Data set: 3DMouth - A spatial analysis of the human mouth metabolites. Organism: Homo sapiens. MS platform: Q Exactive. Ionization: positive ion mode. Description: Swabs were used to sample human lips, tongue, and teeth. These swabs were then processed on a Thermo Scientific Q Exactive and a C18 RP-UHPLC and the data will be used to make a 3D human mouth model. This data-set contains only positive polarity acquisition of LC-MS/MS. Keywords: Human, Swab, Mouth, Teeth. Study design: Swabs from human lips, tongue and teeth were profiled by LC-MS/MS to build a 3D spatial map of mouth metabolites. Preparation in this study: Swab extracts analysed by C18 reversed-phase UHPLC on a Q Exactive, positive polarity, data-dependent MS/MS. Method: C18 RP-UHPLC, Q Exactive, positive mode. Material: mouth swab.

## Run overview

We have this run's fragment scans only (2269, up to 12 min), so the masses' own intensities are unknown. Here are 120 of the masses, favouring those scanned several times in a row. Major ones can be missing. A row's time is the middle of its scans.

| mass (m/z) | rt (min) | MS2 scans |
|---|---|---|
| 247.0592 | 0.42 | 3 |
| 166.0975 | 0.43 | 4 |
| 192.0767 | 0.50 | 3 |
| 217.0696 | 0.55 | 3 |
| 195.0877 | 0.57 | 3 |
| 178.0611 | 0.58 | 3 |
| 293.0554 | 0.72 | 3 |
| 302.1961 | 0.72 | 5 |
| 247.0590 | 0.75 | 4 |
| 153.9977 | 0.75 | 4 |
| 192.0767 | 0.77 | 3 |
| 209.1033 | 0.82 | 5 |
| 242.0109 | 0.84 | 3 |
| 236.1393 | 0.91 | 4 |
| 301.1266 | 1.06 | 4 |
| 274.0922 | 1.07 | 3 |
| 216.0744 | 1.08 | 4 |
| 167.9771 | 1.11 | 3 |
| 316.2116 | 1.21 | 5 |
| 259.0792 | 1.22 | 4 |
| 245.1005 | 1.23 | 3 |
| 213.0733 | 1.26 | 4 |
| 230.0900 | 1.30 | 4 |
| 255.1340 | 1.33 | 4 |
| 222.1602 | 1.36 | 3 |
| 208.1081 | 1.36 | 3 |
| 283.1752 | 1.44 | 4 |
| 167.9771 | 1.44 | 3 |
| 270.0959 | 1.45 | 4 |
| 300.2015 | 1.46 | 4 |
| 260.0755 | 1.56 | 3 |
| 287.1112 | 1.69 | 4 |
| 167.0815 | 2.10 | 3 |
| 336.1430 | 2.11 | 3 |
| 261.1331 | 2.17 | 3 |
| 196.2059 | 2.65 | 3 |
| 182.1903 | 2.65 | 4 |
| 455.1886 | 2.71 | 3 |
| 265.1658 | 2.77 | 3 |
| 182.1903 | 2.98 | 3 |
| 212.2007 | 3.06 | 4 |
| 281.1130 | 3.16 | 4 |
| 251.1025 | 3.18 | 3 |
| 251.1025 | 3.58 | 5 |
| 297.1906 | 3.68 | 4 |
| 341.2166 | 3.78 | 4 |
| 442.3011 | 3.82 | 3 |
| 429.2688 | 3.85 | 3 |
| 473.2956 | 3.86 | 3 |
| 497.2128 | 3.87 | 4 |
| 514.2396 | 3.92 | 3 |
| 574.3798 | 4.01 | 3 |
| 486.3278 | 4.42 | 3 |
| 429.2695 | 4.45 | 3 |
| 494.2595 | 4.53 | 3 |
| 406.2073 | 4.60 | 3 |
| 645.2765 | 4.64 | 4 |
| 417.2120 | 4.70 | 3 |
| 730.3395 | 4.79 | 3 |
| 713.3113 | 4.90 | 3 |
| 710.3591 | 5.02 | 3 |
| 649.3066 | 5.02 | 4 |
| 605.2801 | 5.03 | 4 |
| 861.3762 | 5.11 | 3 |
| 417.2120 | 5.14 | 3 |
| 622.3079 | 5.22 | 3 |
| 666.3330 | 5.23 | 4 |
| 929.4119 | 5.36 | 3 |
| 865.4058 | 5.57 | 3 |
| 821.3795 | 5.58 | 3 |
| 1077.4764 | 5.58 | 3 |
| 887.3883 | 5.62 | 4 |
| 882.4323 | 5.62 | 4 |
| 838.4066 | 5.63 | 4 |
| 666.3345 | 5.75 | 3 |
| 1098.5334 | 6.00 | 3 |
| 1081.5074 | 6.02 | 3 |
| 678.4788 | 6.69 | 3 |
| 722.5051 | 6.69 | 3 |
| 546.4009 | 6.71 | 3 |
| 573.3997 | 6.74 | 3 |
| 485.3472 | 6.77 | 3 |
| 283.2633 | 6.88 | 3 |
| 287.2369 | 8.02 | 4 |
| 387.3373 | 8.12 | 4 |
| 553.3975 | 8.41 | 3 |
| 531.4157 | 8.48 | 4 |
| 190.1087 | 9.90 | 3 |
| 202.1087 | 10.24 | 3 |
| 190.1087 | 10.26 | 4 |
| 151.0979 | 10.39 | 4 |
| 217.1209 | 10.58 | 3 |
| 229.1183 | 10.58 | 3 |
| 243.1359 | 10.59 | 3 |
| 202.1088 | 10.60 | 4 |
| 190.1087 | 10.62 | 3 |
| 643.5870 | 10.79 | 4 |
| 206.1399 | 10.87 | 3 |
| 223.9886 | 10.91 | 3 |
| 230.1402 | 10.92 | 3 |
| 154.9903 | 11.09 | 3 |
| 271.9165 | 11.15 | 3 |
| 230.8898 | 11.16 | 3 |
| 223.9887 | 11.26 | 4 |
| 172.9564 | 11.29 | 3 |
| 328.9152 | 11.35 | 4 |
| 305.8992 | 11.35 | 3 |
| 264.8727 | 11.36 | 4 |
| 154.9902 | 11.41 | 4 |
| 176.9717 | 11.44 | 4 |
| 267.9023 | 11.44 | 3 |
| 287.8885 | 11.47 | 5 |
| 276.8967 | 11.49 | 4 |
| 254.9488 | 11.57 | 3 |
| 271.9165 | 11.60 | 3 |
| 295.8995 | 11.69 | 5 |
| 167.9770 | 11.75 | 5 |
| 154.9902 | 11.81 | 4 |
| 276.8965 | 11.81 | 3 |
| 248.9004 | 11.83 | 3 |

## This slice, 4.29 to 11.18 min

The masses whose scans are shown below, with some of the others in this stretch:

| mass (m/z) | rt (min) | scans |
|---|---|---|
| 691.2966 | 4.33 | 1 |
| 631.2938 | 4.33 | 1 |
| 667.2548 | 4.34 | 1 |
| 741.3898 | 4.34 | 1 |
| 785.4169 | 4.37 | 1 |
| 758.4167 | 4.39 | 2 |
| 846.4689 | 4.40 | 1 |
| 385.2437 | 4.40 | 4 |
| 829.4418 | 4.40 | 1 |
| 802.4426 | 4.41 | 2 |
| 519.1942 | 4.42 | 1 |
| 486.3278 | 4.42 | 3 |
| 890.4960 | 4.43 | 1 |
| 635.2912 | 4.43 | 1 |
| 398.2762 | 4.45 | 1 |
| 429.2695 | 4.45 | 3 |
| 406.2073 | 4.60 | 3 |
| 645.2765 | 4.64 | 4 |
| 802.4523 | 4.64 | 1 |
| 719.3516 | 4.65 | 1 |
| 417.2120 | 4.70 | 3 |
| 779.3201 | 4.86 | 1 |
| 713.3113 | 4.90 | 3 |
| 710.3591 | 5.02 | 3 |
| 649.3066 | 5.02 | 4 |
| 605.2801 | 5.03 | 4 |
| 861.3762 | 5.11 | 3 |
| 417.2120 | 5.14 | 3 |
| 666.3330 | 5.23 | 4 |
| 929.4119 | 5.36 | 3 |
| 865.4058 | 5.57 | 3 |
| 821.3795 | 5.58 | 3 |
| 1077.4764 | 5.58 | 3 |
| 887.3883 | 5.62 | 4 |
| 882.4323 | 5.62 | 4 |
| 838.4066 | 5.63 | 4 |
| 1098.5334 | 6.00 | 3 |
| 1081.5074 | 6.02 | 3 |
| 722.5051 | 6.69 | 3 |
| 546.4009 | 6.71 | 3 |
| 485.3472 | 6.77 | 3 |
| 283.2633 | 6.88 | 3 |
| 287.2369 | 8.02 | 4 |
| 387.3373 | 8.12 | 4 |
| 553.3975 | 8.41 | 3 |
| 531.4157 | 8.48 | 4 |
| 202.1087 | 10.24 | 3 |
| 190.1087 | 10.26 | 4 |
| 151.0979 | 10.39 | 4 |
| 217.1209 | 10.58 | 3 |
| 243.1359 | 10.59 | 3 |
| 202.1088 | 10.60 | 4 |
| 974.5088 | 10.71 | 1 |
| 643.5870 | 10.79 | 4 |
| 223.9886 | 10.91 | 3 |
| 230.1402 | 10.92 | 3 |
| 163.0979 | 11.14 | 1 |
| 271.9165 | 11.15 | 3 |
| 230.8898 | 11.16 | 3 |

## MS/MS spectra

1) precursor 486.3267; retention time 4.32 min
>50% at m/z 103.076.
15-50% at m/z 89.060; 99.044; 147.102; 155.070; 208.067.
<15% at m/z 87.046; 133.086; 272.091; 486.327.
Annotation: [M+NH4]+ of C22H44O10; best candidate, uncertain: C=CCOCCOCCOCCOCCOCCOCCOCCOCCOCCOC. (p = 0.55). Class: Organooxygen compounds. A better scan would help confirm this.
Chance of each structure for C22H44O10 [M+NH4]+: C=CCOCCOCCOCCOCCOCCOCCOCCOCCOCCOC 0.55 | not listed 0.45
Peak assignments: m/z 486.327 precursor | m/z 147.102 C7H15O3+ | m/z 103.076 C5H11O2+ | m/z 99.044 C5H7O2+ | m/z 89.060 C4H9O2+

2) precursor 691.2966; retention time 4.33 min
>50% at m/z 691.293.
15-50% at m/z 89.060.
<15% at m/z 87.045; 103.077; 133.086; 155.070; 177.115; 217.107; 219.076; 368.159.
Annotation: Small ions: 89.060 C4H9O2+, 87.045 C4H7O2+. Possible markers: 89.060 (polyethylene glycol unit). No confident formula. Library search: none.

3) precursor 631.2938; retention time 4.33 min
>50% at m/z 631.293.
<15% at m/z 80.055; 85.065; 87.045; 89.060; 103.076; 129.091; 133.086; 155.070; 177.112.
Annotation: Best ion formula, uncertain: C28H48NaO14+. This ion alone may not settle the call. (p = 0.79).
Peak assignments: m/z 631.293 precursor | m/z 177.112 C8H17O4+ | m/z 129.091 C7H13O2+ | m/z 103.076 C5H11O2+ | m/z 89.060 C4H9O2+ | m/z 87.045 C4H7O2+ | m/z 85.065 C5H9O+

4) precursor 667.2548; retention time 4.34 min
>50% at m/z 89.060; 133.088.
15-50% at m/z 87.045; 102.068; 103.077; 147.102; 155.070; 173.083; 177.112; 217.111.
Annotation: Small ions: 89.060 C4H9O2+, 87.045 C4H7O2+. Possible markers: 89.060 (polyethylene glycol unit). No confident formula. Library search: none.

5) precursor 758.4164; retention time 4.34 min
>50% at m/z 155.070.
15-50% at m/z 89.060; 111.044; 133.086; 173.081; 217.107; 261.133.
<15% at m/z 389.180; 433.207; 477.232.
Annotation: Best ion formula, uncertain: C34H64NO17+. (p = 0.60).
Peak assignments: m/z 477.232 C22H37O11+ | m/z 433.207 C20H33O10+ | m/z 389.180 C18H29O9+ | m/z 261.133 C12H21O6+ | m/z 217.107 C10H17O5+ | m/z 173.081 C8H13O4+ | m/z 111.044 C6H7O2+ | m/z 89.060 C4H9O2+

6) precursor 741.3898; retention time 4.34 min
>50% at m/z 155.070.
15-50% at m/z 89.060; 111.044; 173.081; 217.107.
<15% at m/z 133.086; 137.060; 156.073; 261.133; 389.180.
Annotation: Candidate ion formulas, none certain: C34H61O17+ 0.75. The first would be C34H60O17 as [M+H]+. Assuming C34H61O17+: assigned product ions: 389.180 C18H29O9+, 261.133 C12H21O6+, 217.107 C10H17O5+, 173.081 C8H13O4+, 137.060 C8H9O2+, 111.044 C6H7O2+, 89.060 C4H9O2+. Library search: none.

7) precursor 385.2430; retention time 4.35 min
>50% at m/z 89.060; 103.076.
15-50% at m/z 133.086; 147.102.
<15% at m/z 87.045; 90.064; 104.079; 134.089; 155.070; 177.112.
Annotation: [M+H]+ of C17H36O9; best candidate, uncertain: COCCOCCOCCOCCOCCOCCOCCOCCO. (p = 0.53). Class: Organooxygen compounds.
Chance of each structure for C17H36O9 [M+H]+: COCCOCCOCCOCCOCCOCCOCCOCCO 0.53 | not listed 0.47
Peak assignments: m/z 177.112 C8H17O4+ | m/z 147.102 C7H15O3+ | m/z 103.076 C5H11O2+ | m/z 89.060 C4H9O2+ | m/z 87.045 C4H7O2+

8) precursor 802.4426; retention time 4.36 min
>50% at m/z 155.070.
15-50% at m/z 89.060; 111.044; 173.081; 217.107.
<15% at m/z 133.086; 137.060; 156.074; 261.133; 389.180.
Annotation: Best ion formula, uncertain: C36H68NO18+. (p = 0.81).
Peak assignments: m/z 389.180 C18H29O9+ | m/z 261.133 C12H21O6+ | m/z 217.107 C10H17O5+ | m/z 173.081 C8H13O4+ | m/z 137.060 C8H9O2+ | m/z 111.044 C6H7O2+ | m/z 89.060 C4H9O2+

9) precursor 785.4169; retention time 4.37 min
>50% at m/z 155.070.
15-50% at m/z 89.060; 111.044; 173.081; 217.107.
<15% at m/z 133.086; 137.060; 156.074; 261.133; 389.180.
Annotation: Best ion formula, uncertain: C36H65O18+. This ion alone may not settle the call. (p = 0.80).
Peak assignments: m/z 389.180 C18H29O9+ | m/z 261.133 C12H21O6+ | m/z 217.107 C10H17O5+ | m/z 173.081 C8H13O4+ | m/z 137.060 C8H9O2+ | m/z 111.044 C6H7O2+ | m/z 89.060 C4H9O2+

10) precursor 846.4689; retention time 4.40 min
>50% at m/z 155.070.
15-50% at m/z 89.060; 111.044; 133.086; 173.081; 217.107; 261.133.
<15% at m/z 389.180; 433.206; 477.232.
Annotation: Best ion formula, uncertain: C38H72NO19+. (p = 0.53).
Peak assignments: m/z 477.232 C22H37O11+ | m/z 433.206 C20H33O10+ | m/z 389.180 C18H29O9+ | m/z 261.133 C12H21O6+ | m/z 217.107 C10H17O5+ | m/z 173.081 C8H13O4+ | m/z 111.044 C6H7O2+ | m/z 89.060 C4H9O2+

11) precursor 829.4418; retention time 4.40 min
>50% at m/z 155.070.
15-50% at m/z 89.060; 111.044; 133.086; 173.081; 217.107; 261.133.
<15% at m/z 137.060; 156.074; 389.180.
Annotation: Small ions: 111.044 C6H7O2+, 89.060 C4H9O2+. Possible markers: 89.060 (polyethylene glycol unit). No confident formula. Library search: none.

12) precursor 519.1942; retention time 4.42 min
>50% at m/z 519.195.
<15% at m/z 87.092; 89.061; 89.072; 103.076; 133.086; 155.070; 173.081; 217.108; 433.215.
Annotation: Small ions: 103.076 C5H11O2+, 89.072 C3H9N2O+, 87.092 C4H11N2+. No confident formula. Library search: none.

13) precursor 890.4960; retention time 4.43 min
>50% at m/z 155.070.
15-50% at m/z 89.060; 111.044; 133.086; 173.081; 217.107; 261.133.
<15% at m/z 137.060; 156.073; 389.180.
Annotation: Best ion formula, uncertain: C40H76NO20+. (p = 0.85).
Peak assignments: m/z 389.180 C18H29O9+ | m/z 261.133 C12H21O6+ | m/z 217.107 C10H17O5+ | m/z 173.081 C8H13O4+ | m/z 137.060 C8H9O2+ | m/z 111.044 C6H7O2+ | m/z 89.060 C4H9O2+

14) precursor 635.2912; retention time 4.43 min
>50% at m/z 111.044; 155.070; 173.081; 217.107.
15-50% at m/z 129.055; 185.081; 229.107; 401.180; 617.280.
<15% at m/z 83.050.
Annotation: Likely formula C29H46O15 ([M+H]+, ion C29H47O15+). (p = 0.86).
Peak assignments: m/z 617.280 C29H45O14+ | m/z 401.180 C19H29O9+ | m/z 229.107 C11H17O5+ | m/z 217.107 C10H17O5+ | m/z 185.081 C9H13O4+ | m/z 173.081 C8H13O4+ | m/z 129.055 C6H9O3+ | m/z 111.044 C6H7O2+ | m/z 83.050 C5H7O+

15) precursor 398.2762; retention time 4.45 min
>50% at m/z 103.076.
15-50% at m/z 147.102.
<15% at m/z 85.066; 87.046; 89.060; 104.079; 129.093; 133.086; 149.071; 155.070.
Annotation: [M+NH4]+ of C18H36O8; best candidate, uncertain: C=CCOCCOCCOCCOCCOCCOCCOCCOC. A better scan would help confirm this. (p = 0.51).
Chance of each structure for C18H36O8 [M+NH4]+: C=CCOCCOCCOCCOCCOCCOCCOCCOC 0.51 | not listed 0.49
Peak assignments: m/z 147.102 C7H15O3+ | m/z 103.076 C5H11O2+ | m/z 89.060 C4H9O2+

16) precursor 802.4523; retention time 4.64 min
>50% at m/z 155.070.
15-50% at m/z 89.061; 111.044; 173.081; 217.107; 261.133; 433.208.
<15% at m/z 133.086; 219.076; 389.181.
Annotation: Small ions: 111.044 C6H7O2+. No confident formula. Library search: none.

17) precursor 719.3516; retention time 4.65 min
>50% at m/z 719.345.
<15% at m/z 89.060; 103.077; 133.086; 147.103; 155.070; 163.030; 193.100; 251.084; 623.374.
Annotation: Small ions: 89.060 C4H9O2+. Possible markers: 89.060 (polyethylene glycol unit). No confident formula. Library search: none.

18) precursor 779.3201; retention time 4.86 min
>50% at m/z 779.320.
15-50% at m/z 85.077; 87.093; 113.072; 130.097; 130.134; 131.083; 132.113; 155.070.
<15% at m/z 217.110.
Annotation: Small ions: 132.113 C5H14N3O+, 130.134 C6H16N3+, 130.097 C5H12N3O+, 85.077 C4H9N2+. No confident formula. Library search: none.

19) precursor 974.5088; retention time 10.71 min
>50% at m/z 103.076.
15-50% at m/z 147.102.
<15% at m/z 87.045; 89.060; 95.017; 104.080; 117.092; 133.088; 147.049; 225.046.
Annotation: Small ions: 103.076 C5H11O2+, 89.060 C4H9O2+. No confident formula. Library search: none.

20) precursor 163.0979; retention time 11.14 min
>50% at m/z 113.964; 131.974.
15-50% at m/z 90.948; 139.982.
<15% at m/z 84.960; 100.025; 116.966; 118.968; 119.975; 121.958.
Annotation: Composition C8H11N4+; not identified further. A better scan would help confirm this. Some main peaks are unassigned, so the spectrum may be mixed.

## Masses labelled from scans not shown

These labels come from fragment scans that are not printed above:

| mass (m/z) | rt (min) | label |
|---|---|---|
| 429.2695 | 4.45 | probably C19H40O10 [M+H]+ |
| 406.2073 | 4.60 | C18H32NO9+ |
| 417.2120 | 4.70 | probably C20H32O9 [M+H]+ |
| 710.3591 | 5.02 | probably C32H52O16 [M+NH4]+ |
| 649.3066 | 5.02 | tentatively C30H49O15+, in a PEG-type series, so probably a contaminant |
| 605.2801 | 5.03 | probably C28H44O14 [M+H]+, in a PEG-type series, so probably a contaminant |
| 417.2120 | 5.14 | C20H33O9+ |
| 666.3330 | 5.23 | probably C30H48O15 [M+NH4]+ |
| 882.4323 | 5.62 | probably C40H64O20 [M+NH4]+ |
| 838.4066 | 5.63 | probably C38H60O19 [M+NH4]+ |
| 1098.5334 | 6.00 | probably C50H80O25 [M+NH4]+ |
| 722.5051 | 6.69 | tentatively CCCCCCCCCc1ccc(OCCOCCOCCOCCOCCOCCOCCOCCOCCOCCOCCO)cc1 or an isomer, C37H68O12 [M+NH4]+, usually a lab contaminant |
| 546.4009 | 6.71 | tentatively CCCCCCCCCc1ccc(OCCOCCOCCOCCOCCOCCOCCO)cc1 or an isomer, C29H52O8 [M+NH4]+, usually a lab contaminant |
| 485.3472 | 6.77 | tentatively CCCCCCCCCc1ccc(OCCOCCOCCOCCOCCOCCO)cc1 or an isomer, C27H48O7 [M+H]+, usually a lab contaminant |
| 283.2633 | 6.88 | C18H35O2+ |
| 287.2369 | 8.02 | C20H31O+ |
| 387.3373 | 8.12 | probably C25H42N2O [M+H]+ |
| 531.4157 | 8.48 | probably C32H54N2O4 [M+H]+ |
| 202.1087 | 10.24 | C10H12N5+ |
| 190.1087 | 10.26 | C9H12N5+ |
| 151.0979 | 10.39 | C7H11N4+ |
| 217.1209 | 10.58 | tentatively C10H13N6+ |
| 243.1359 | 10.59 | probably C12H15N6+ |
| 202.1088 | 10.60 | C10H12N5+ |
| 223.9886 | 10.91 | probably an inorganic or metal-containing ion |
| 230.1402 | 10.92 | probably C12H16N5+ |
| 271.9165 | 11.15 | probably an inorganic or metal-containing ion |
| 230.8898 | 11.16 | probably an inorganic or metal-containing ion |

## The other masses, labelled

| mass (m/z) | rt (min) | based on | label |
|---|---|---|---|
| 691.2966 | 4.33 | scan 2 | no label |
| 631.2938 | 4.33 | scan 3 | tentatively C28H48NaO14+ |
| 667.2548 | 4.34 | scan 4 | no label |
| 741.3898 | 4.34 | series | probably an ethoxylated polymer, one of a series 44.026 Da apart in neutral mass |
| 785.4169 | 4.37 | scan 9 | tentatively C36H65O18+, in a PEG-type series, so probably a contaminant |
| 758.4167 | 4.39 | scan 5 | tentatively C34H64NO17+, in a PEG-type series, so probably a contaminant |
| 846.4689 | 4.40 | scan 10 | tentatively C38H72NO19+, in a PEG-type series, so probably a contaminant |
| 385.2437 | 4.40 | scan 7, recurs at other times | tentatively COCCOCCOCCOCCOCCOCCOCCOCCO, C17H36O9 [M+H]+, usually a lab contaminant (perhaps background, or a peak's tail) |
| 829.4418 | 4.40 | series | probably an ethoxylated polymer, one of a series 44.026 Da apart in neutral mass |
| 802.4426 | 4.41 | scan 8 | tentatively C36H68NO18+, in a PEG-type series, so probably a contaminant |
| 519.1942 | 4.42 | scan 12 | no label |
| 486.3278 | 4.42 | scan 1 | tentatively C=CCOCCOCCOCCOCCOCCOCCOCCOCCOCCOC, C22H44O10 [M+NH4]+, usually a lab contaminant |
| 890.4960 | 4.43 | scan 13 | tentatively C40H76NO20+, in a PEG-type series, so probably a contaminant |
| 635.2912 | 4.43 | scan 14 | probably C29H46O15 [M+H]+ |
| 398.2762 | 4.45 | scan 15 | tentatively C=CCOCCOCCOCCOCCOCCOCCOCCOC, C18H36O8 [M+NH4]+, usually a lab contaminant |
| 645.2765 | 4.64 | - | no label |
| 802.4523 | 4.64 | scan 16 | no label |
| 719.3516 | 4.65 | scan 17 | no label |
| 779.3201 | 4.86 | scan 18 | no label |
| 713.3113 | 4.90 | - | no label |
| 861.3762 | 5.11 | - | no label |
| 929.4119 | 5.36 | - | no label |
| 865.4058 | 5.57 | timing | probably [M+H]+ of the molecule that gives 882.4323 (C40H64O20) |
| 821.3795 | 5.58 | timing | probably [M+H]+ of the molecule that gives 838.4066 (C38H60O19) |
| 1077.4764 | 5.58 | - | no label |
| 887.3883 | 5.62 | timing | probably [M+Na]+ of the molecule that gives 882.4323 (C40H64O20) |
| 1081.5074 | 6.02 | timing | probably [M+H]+ of the molecule that gives 1098.5334 (C50H80O25) |
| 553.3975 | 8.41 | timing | probably [M+Na]+ of the molecule that gives 531.4157 (C32H54N2O4) |
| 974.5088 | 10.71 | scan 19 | no label |
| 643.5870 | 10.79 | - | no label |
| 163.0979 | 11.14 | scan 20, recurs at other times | probably C8H11N4+ (the spectrum may be mixed) (perhaps background, or a peak's tail) |

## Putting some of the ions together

- At 5.62 min, 3 masses probably come from one molecule, C40H64O20: 882.4323 [M+NH4]+, 865.4058 [M+H]+ and 887.3883 [M+Na]+.
- At 5.63 min, 2 masses probably come from one molecule, C38H60O19: 838.4066 [M+NH4]+ and 821.3795 [M+H]+.
- At 6.00 min, 2 masses probably come from one molecule, C50H80O25: 1098.5334 [M+NH4]+ and 1081.5074 [M+H]+.
- At 8.48 min, 2 masses probably come from one molecule, C32H54N2O4: 531.4157 [M+H]+ and 553.3975 [M+Na]+.